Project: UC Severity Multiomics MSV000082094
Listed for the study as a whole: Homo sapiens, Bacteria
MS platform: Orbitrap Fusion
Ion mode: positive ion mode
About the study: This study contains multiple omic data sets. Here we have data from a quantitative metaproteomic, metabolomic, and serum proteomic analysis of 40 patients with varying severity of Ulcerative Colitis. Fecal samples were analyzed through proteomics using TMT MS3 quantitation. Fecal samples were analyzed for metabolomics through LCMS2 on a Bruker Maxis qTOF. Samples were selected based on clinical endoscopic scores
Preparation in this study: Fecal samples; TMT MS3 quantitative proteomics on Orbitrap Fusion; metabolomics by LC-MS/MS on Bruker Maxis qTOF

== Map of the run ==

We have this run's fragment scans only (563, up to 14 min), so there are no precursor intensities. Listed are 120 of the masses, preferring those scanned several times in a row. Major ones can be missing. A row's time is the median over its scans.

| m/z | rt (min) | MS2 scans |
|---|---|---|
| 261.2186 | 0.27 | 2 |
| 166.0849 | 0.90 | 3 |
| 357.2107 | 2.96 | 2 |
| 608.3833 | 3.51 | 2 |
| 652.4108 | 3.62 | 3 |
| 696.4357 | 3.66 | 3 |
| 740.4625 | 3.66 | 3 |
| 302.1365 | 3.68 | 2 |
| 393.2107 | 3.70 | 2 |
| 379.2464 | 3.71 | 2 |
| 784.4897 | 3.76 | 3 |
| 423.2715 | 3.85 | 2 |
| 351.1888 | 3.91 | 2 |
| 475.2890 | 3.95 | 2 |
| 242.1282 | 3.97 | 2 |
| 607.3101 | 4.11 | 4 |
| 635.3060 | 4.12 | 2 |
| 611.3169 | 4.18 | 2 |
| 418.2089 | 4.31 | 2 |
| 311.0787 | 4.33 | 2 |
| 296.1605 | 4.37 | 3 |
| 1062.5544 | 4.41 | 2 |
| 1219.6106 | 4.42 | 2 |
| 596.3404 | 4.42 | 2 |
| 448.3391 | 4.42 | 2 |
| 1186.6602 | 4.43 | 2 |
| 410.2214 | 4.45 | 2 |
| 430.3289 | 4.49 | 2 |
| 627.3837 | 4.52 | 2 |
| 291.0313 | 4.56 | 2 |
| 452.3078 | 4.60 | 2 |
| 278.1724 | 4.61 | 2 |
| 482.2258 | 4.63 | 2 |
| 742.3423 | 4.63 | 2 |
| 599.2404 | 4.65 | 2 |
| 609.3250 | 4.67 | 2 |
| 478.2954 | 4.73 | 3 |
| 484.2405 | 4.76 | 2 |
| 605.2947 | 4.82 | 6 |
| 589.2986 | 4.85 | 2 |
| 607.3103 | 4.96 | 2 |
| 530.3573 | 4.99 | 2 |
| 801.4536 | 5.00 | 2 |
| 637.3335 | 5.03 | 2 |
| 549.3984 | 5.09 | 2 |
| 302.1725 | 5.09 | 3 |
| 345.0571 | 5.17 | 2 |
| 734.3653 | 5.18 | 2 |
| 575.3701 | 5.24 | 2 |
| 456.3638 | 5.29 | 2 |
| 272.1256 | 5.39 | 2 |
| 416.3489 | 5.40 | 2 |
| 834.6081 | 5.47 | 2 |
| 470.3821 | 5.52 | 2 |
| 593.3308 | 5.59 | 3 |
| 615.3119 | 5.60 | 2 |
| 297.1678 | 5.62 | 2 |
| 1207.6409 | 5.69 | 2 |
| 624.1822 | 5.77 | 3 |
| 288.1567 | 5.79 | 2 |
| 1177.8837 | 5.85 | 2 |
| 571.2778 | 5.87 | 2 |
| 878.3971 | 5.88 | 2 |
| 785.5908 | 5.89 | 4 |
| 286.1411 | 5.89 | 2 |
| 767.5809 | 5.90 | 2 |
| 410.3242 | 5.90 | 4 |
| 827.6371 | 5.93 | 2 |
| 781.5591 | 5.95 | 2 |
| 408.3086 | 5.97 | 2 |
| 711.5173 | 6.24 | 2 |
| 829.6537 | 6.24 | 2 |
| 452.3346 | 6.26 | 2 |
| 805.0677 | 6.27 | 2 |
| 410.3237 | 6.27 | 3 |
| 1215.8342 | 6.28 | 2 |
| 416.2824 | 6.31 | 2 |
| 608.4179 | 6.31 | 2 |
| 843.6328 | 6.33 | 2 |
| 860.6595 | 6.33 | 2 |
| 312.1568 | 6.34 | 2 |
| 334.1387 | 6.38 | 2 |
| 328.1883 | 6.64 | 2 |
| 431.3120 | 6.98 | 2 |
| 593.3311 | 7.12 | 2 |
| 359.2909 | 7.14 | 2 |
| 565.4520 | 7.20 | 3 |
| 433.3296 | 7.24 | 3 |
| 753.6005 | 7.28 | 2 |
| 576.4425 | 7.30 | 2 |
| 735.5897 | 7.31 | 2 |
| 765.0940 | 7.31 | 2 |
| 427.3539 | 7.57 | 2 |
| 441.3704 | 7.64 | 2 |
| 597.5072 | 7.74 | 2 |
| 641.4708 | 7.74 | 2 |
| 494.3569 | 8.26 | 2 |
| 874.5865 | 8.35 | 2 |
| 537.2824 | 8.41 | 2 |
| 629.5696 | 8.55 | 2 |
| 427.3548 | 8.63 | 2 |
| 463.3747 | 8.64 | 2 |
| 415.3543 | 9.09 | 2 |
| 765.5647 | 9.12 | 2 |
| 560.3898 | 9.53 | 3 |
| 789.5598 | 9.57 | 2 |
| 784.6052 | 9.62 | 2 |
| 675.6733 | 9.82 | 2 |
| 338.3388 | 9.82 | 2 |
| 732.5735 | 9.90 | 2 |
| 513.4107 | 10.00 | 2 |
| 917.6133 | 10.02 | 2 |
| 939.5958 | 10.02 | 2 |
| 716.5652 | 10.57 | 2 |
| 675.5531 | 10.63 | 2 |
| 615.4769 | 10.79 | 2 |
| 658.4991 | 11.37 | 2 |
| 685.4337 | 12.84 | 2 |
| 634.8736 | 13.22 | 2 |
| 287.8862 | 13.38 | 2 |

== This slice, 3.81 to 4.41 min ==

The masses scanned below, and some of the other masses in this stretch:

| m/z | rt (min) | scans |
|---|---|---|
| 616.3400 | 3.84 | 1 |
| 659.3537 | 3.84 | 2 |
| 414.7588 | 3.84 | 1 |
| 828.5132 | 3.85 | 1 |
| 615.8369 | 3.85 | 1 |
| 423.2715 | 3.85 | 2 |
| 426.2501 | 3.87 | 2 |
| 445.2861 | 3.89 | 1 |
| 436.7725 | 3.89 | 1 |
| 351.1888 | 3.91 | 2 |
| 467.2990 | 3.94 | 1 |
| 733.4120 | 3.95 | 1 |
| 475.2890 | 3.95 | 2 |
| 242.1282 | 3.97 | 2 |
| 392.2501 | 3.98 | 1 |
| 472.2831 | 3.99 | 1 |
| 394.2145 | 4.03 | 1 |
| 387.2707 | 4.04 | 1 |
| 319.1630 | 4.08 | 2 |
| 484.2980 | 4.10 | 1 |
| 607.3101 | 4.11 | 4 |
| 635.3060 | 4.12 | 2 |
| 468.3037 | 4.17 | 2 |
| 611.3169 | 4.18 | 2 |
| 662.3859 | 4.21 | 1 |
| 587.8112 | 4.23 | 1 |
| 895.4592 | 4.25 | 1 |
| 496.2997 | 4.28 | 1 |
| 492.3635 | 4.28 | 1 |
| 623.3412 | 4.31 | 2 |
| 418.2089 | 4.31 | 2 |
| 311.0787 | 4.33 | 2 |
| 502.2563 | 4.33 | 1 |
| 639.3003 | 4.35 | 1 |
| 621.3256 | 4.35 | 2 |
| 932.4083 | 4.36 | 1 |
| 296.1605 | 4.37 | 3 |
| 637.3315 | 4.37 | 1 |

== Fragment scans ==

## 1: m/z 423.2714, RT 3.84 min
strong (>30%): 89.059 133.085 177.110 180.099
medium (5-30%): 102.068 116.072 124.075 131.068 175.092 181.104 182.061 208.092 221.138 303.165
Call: Small ions: 89.059 C4H9O2+.

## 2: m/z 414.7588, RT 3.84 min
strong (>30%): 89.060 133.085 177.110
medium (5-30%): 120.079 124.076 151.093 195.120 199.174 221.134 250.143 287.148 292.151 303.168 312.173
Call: Small ions: 124.076 C7H10NO+, 89.060 C4H9O2+.

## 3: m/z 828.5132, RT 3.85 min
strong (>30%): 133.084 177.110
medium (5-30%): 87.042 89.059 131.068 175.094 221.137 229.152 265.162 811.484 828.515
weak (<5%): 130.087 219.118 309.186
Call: [M+NH4]+ of C36H74O19; best candidate, uncertain: OCCOCCOCCOCCOCCOCCOCCOCCOCCOCCOCCOCCOCCOCCOCCOCCOCCOCCO. Estimated probability 0.61. Class: Organooxygen compounds.
Possible structures for C36H74O19 [M+NH4]+ (probability): OCCOCCOCCOCCOCCOCCOCCOCCOCCOCCOCCOCCOCCOCCOCCOCCOCCOCCO (0.61); other (0.39)
Fragment ions: 87.042: C4H7O2+; 89.059: C4H9O2+; 131.068: C6H11O3+; 133.084: C6H13O3+; 175.094: C8H15O4+; 177.110: C8H17O4+; 221.137: C10H21O5+; 265.162: C12H25O6+; 811.484: C36H75O19+ (NH3 lost); 828.515: C36H78NO19+ (precursor)

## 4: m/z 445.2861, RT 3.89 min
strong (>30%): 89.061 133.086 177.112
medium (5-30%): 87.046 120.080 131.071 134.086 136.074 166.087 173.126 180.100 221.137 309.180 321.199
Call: Tentative composition C25H42NaO5+. This spectrum alone may not be enough to confirm it. Estimated probability 0.52.
Possible structures for C25H42O5 [M+Na]+ (probability): COC(=O)CCC(C)C1CCC2C3C(O)C(O)C4CC(O)CCC4(C)C3CCC12C (0.13); COC(=O)CCC(C)C1CCC2(O)C3CC(O)C4CC(O)CCC4(C)C3CCC12C (0.05); COC(=O)CCC(C)C1CCC2C3C(O)CC4(O)CC(O)CCC4(C)C3CCC12C (0.04); other (0.78)
Fragment ions: 321.199: C17H30NaO4+

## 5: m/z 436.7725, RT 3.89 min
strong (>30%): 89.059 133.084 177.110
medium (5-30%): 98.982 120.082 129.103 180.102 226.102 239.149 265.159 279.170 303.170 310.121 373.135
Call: Small ions: 129.103 C6H13N2O+, 89.059 C4H9O2+.

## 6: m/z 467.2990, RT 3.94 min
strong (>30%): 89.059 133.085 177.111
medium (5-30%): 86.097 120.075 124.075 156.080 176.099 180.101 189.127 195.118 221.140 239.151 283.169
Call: Small ions: 89.059 C4H9O2+, 86.097 C5H12N+.

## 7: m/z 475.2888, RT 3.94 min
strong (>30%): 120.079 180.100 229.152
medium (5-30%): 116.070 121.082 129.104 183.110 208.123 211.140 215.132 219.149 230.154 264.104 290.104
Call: Likely formula C25H38N4O5 ([M+H]+, ion C25H39N4O5+). A better scan would help confirm this. Estimated probability 0.92.
Possible structures for C25H38N4O5 [M+H]+ (probability): CCC(C)C(NC(=O)C1CCCN1C(=O)C(Cc1ccccc1)NC(=O)C(N)C(C)C)C(=O)O (in silico) (0.11); CC(C)CC(NC(=O)C1CCCN1C(=O)C(Cc1ccccc1)NC(=O)C(N)C(C)C)C(=O)O (in silico) (0.04); other (0.85)
Fragment ions: 116.070: C5H10NO2+; 120.079: C8H10N+; 180.100: C10H14NO2+; 183.110: C9H15N2O2+; 211.140: C6H19N4O4+; 219.149: C13H19N2O+; 229.152: C11H21N2O3+

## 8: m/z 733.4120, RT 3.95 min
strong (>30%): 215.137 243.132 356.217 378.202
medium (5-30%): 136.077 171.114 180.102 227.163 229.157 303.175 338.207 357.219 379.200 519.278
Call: Likely formula C36H56N6O10 ([M+H]+, ion C36H57N6O10+). Estimated probability 0.82.
Fragment ions: 171.114: C13H15+; 180.102: C10H14NO2+; 215.137: C10H19N2O3+; 227.163: C13H23O3+; 229.157: C16H21O+

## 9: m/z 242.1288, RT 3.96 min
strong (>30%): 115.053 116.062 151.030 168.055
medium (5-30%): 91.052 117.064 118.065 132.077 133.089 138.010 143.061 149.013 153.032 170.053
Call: threo-Dihydrobupropion, CC(NC(C)(C)C)C(O)c1cccc(Cl)c1; C13H20ClNO, [M+H]+. No standard was run. Estimated probability 0.95. Class: Benzene and substituted derivatives.
Possible structures for C13H20ClNO [M+H]+ (probability): threo-Dihydrobupropion, CC(NC(C)(C)C)C(O)c1cccc(Cl)c1 (0.95); other (0.05)
Fragment ions: 91.052: C7H7+ benzyl/tropylium; 115.053: C9H7+; 143.061: C8H12Cl+ (C5H9NO lost); 168.055: C9H11ClN+ (C4H10O lost)

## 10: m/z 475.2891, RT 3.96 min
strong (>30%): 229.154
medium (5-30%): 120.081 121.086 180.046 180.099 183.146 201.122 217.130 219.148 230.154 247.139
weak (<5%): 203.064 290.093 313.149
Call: Likely formula C25H38N4O5 ([M+H]+, ion C25H39N4O5+). A better scan would help confirm this. Estimated probability 0.92.
Possible structures for C25H38N4O5 [M+H]+ (probability): CCC(C)C(NC(=O)C1CCCN1C(=O)C(Cc1ccccc1)NC(=O)C(N)C(C)C)C(=O)O (in silico) (0.11); CC(C)CC(NC(=O)C1CCCN1C(=O)C(Cc1ccccc1)NC(=O)C(N)C(C)C)C(=O)O (in silico) (0.04); other (0.85)
Fragment ions: 120.081: C8H10N+; 180.099: C10H14NO2+; 183.146: C10H19N2O+; 201.122: C9H17N2O3+; 203.064: C7H11N2O5+; 219.148: C13H19N2O+; 230.154: C15H20NO+; 247.139: C9H19N4O4+

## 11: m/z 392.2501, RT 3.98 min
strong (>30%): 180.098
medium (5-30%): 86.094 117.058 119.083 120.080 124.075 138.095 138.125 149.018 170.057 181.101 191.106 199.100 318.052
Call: Tentative composition C21H34N3O4+. A better scan would help confirm this. Estimated probability 0.81.
Possible structures for C21H33N3O4 [M+H]+ (probability): Phe-Ile-Ile, CCC(C)C(NC(=O)C(NC(=O)C(N)Cc1ccccc1)C(C)CC)C(=O)O (0.11); Phe-Leu-Ile, CCC(C)C(NC(=O)C(CC(C)C)NC(=O)C(N)Cc1ccccc1)C(=O)O (0.04); Phe-Ile-Leu, CCC(C)C(NC(=O)C(N)Cc1ccccc1)C(=O)NC(CC(C)C)C(=O)O (0.04); Ile-Phe-Ile, CCC(C)C(N)C(=O)NC(Cc1ccccc1)C(=O)NC(C(=O)O)C(C)CC (0.03); Leu-Phe-Leu, CC(C)CC(N)C(=O)NC(Cc1ccccc1)C(=O)NC(CC(C)C)C(=O)O (0.03); other (0.75)
Fragment ions: 86.094: C5H12N+; 119.083: C9H11+; 120.080: C8H10N+; 124.075: C7H10NO+; 138.125: C9H16N+; 180.098: C5H14N3O4+; 191.106: C12H15O2+

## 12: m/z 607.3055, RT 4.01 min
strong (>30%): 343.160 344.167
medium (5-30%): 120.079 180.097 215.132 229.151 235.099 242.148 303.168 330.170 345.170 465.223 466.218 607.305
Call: Tentative composition C33H43N4O7+. A better scan would help confirm this. Estimated probability 0.70.
Fragment ions: 120.079: C8H10N+; 180.097: C5H14N3O4+; 229.151: C11H21N2O3+; 235.099: C14H11N4+; 242.148: C11H20N3O3+; 303.168: C17H23N2O3+; 344.167: C16H26NO7+; 465.223: C28H33O6+; 466.218: C27H32NO6+

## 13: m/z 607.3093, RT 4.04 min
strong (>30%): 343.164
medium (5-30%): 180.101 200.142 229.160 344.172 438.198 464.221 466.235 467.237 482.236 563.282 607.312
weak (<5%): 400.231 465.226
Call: Tentative composition C33H43N4O7+. A better scan would help confirm this. Estimated probability 0.74.
Fragment ions: 180.101: C10H14NO2+; 200.142: C14H18N+; 229.160: C16H21O+; 438.198: C24H28N3O5+; 464.221: C31H30NO3+; 467.237: C28H35O6+; 482.236: C30H32N3O3+; 563.282: C31H39N4O6+ (C2H4O lost); 607.312: C33H43N4O7+ (precursor)

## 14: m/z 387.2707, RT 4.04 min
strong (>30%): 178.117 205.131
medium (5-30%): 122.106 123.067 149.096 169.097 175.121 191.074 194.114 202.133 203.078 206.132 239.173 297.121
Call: The ion is C20H36N4NaO2+. A better scan would help confirm this. Estimated probability 0.96.
Fragment ions: 149.096: C10H13O+; 202.133: C12H16N3+

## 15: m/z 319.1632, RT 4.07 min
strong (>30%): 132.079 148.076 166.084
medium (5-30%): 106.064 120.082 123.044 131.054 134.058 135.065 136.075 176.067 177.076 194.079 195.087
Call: Likely formula C17H22N2O4 ([M+H]+, ion C17H23N2O4+). A better scan would help confirm this. Estimated probability 0.82.
Fragment ions: 106.064: C7H8N+; 120.082: C8H10N+; 123.044: C7H7O2+; 132.079: C9H10N+; 134.058: C8H8NO+; 135.065: C5H11O4+; 136.075: C8H10NO+; 148.076: C9H10NO+; 166.084: C9H12NO2+; 194.079: C10H12NO3+

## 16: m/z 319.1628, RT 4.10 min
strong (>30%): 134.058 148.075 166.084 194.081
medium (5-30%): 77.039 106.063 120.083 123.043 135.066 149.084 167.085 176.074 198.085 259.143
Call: Likely formula C17H22N2O4 ([M+H]+, ion C17H23N2O4+). Estimated probability 0.83.
Fragment ions: 77.039: C6H5+; 106.063: C7H8N+; 123.043: C7H7O2+; 134.058: C8H8NO+; 148.075: C9H10NO+; 166.084: C9H12NO2+; 194.081: C10H12NO3+; 259.143: C15H19N2O2+ (C2H4O2 lost)

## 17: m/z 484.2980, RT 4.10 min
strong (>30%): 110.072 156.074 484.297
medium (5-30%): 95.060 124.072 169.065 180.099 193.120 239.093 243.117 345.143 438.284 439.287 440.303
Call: Small ions: 95.060 C5H7N2+. Candidate ion formulas, none certain: C24H42N3O7+, score 0.43.

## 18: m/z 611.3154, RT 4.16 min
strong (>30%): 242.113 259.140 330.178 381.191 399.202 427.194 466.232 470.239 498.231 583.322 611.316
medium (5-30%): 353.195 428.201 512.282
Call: Mass differences fit CO to 583.322.

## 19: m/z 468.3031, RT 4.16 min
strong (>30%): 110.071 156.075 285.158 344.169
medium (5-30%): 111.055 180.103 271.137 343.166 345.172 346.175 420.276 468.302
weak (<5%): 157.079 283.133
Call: Tentative composition C24H42N3O6+. A better scan would help confirm this.

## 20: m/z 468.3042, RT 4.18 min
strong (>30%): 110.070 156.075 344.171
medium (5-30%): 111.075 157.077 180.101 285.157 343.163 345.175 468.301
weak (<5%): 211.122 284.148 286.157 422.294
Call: Tentative composition C24H42N3O6+. A better scan would help confirm this.

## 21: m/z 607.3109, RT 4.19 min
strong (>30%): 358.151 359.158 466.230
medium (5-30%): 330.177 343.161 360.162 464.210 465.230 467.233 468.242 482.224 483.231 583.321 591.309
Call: Tentative composition C33H43N4O7+. Estimated probability 0.69. Class: Tetrapyrroles and derivatives.
Fragment ions: 330.177: C18H24N3O3+; 358.151: C22H20N3O2+; 464.210: C26H30N3O5+; 468.242: C26H34N3O5+; 483.231: C28H35O7+

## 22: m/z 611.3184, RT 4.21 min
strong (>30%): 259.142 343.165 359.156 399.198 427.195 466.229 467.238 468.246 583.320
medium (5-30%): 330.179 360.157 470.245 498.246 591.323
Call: Mass differences fit CO to 583.320.

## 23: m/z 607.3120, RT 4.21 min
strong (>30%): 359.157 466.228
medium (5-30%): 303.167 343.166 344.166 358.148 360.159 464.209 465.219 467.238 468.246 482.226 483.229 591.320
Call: Tentative composition C33H43N4O7+. Estimated probability 0.69.
Fragment ions: 464.209: C26H30N3O5+; 466.228: C26H32N3O5+; 467.238: C28H35O6+

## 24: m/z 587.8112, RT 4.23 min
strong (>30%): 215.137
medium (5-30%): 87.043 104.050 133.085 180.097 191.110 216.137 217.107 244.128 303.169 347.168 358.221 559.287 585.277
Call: Small ions: 87.043 C4H7O2+.

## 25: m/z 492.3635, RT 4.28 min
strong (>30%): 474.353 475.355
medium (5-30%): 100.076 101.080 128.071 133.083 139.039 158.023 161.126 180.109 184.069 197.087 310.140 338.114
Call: Tentative composition C29H50NO5+. A better scan would help confirm this. Estimated probability 0.78.
Fragment ions: 100.076: C5H10NO+; 128.071: C6H10NO2+; 139.039: C7H7O3+; 474.353: C29H48NO4+ (H2O lost)

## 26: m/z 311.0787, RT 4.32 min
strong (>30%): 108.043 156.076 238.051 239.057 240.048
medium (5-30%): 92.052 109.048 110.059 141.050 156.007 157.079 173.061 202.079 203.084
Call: Likely Sulfadimethoxine, COc1cc(NS(=O)(=O)c2ccc(N)cc2)nc(OC)n1 (C12H14N4O4S, [M+H]+). Estimated probability 0.79. Class: Benzene and substituted derivatives.
Possible structures for C12H14N4O4S [M+H]+ (probability): Sulfadimethoxine, COc1cc(NS(=O)(=O)c2ccc(N)cc2)nc(OC)n1 (0.79); sulphamoprine, COc1cc(OC)nc(NS(=O)(=O)c2ccc(N)cc2)n1 (0.15); other (0.06)
Fragment ions: 92.052: C3H10NS+; 108.043: C6H6NO+; 110.059: C6H8NO+; 156.076: C6H10N3O2+; 173.061: C8H13O2S+; 202.079: C7H12N3O4+; 238.051: C11H12NO3S+ (CH3N3O lost)

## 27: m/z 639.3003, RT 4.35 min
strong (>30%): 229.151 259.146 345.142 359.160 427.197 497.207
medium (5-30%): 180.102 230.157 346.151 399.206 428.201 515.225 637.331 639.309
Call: Likely formula C33H42N4O9 ([M+H]+, ion C33H43N4O9+). A better scan would help confirm this. Estimated probability 0.75.
Fragment ions: 180.102: C10H14NO2+; 229.151: C11H21N2O3+; 259.146: C20H19+; 497.207: C30H29N2O5+; 515.225: C28H35O9+

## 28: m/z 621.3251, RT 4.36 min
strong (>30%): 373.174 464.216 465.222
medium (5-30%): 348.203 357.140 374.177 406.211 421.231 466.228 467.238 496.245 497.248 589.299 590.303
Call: Tentative composition C34H45N4O7+. Estimated probability 0.74.
Fragment ions: 348.203: C22H26N3O+; 406.211: C24H28N3O3+; 465.222: C28H33O6+; 466.228: C26H32N3O5+; 467.238: C28H35O6+; 497.248: C29H37O7+; 589.299: C33H41N4O6+ (CH4O lost)

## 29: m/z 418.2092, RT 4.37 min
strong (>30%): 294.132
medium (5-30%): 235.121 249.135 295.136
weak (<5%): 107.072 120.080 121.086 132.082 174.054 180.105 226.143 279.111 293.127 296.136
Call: Candidate ion formulas, none certain: C25H28N3O3+, score 0.28.

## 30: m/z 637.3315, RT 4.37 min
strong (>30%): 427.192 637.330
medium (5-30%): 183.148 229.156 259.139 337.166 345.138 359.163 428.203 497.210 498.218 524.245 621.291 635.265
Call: Not annotated.

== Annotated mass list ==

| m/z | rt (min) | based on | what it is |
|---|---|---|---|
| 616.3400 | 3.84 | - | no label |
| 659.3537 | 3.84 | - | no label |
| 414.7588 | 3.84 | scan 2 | no label |
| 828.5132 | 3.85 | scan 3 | tentatively OCCOCCOCCOCCOCCOCCOCCOCCOCCOCCOCCOCCOCCOCCOCCOCCOCCOCCO, C36H74O19 [M+NH4]+, usually a lab contaminant |
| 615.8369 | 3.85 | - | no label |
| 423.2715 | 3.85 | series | likely an ethoxylated polymer, in a series with steps of C2H4O |
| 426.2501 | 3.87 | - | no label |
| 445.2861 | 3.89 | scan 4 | tentatively C25H42NaO5+, in a PEG-type series, so probably a contaminant |
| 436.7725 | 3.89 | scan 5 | no label |
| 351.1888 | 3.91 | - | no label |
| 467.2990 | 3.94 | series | likely an ethoxylated polymer, in a series with steps of C2H4O |
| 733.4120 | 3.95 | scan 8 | probably C36H56N6O10 [M+H]+ |
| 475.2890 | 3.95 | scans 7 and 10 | probably C25H38N4O5 [M+H]+ |
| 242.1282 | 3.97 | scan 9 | threo-Dihydrobupropion, C13H20ClNO [M+H]+ |
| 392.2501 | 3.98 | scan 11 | tentatively C21H34N3O4+ |
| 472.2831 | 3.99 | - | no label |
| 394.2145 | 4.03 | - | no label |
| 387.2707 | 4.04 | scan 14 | probably C20H36N4NaO2+ |
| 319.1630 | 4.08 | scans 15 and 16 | probably C17H22N2O4 [M+H]+ |
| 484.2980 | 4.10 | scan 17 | no label |
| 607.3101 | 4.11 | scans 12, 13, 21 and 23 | tentatively C33H43N4O7+ |
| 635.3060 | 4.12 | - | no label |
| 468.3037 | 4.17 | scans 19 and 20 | tentatively C24H42N3O6+ |
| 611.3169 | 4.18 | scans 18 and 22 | no label |
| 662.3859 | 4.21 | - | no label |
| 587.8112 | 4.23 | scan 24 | no label |
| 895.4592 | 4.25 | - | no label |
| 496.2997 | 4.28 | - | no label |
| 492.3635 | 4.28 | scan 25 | tentatively C29H50NO5+ |
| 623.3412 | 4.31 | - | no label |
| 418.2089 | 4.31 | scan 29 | no label |
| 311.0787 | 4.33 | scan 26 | likely Sulfadimethoxine, C12H14N4O4S [M+H]+, often an added standard |
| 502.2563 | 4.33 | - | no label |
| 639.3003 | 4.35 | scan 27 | probably C33H42N4O9 [M+H]+ |
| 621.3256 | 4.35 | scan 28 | tentatively C34H45N4O7+ |
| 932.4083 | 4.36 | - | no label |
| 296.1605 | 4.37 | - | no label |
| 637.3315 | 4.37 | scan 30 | no label |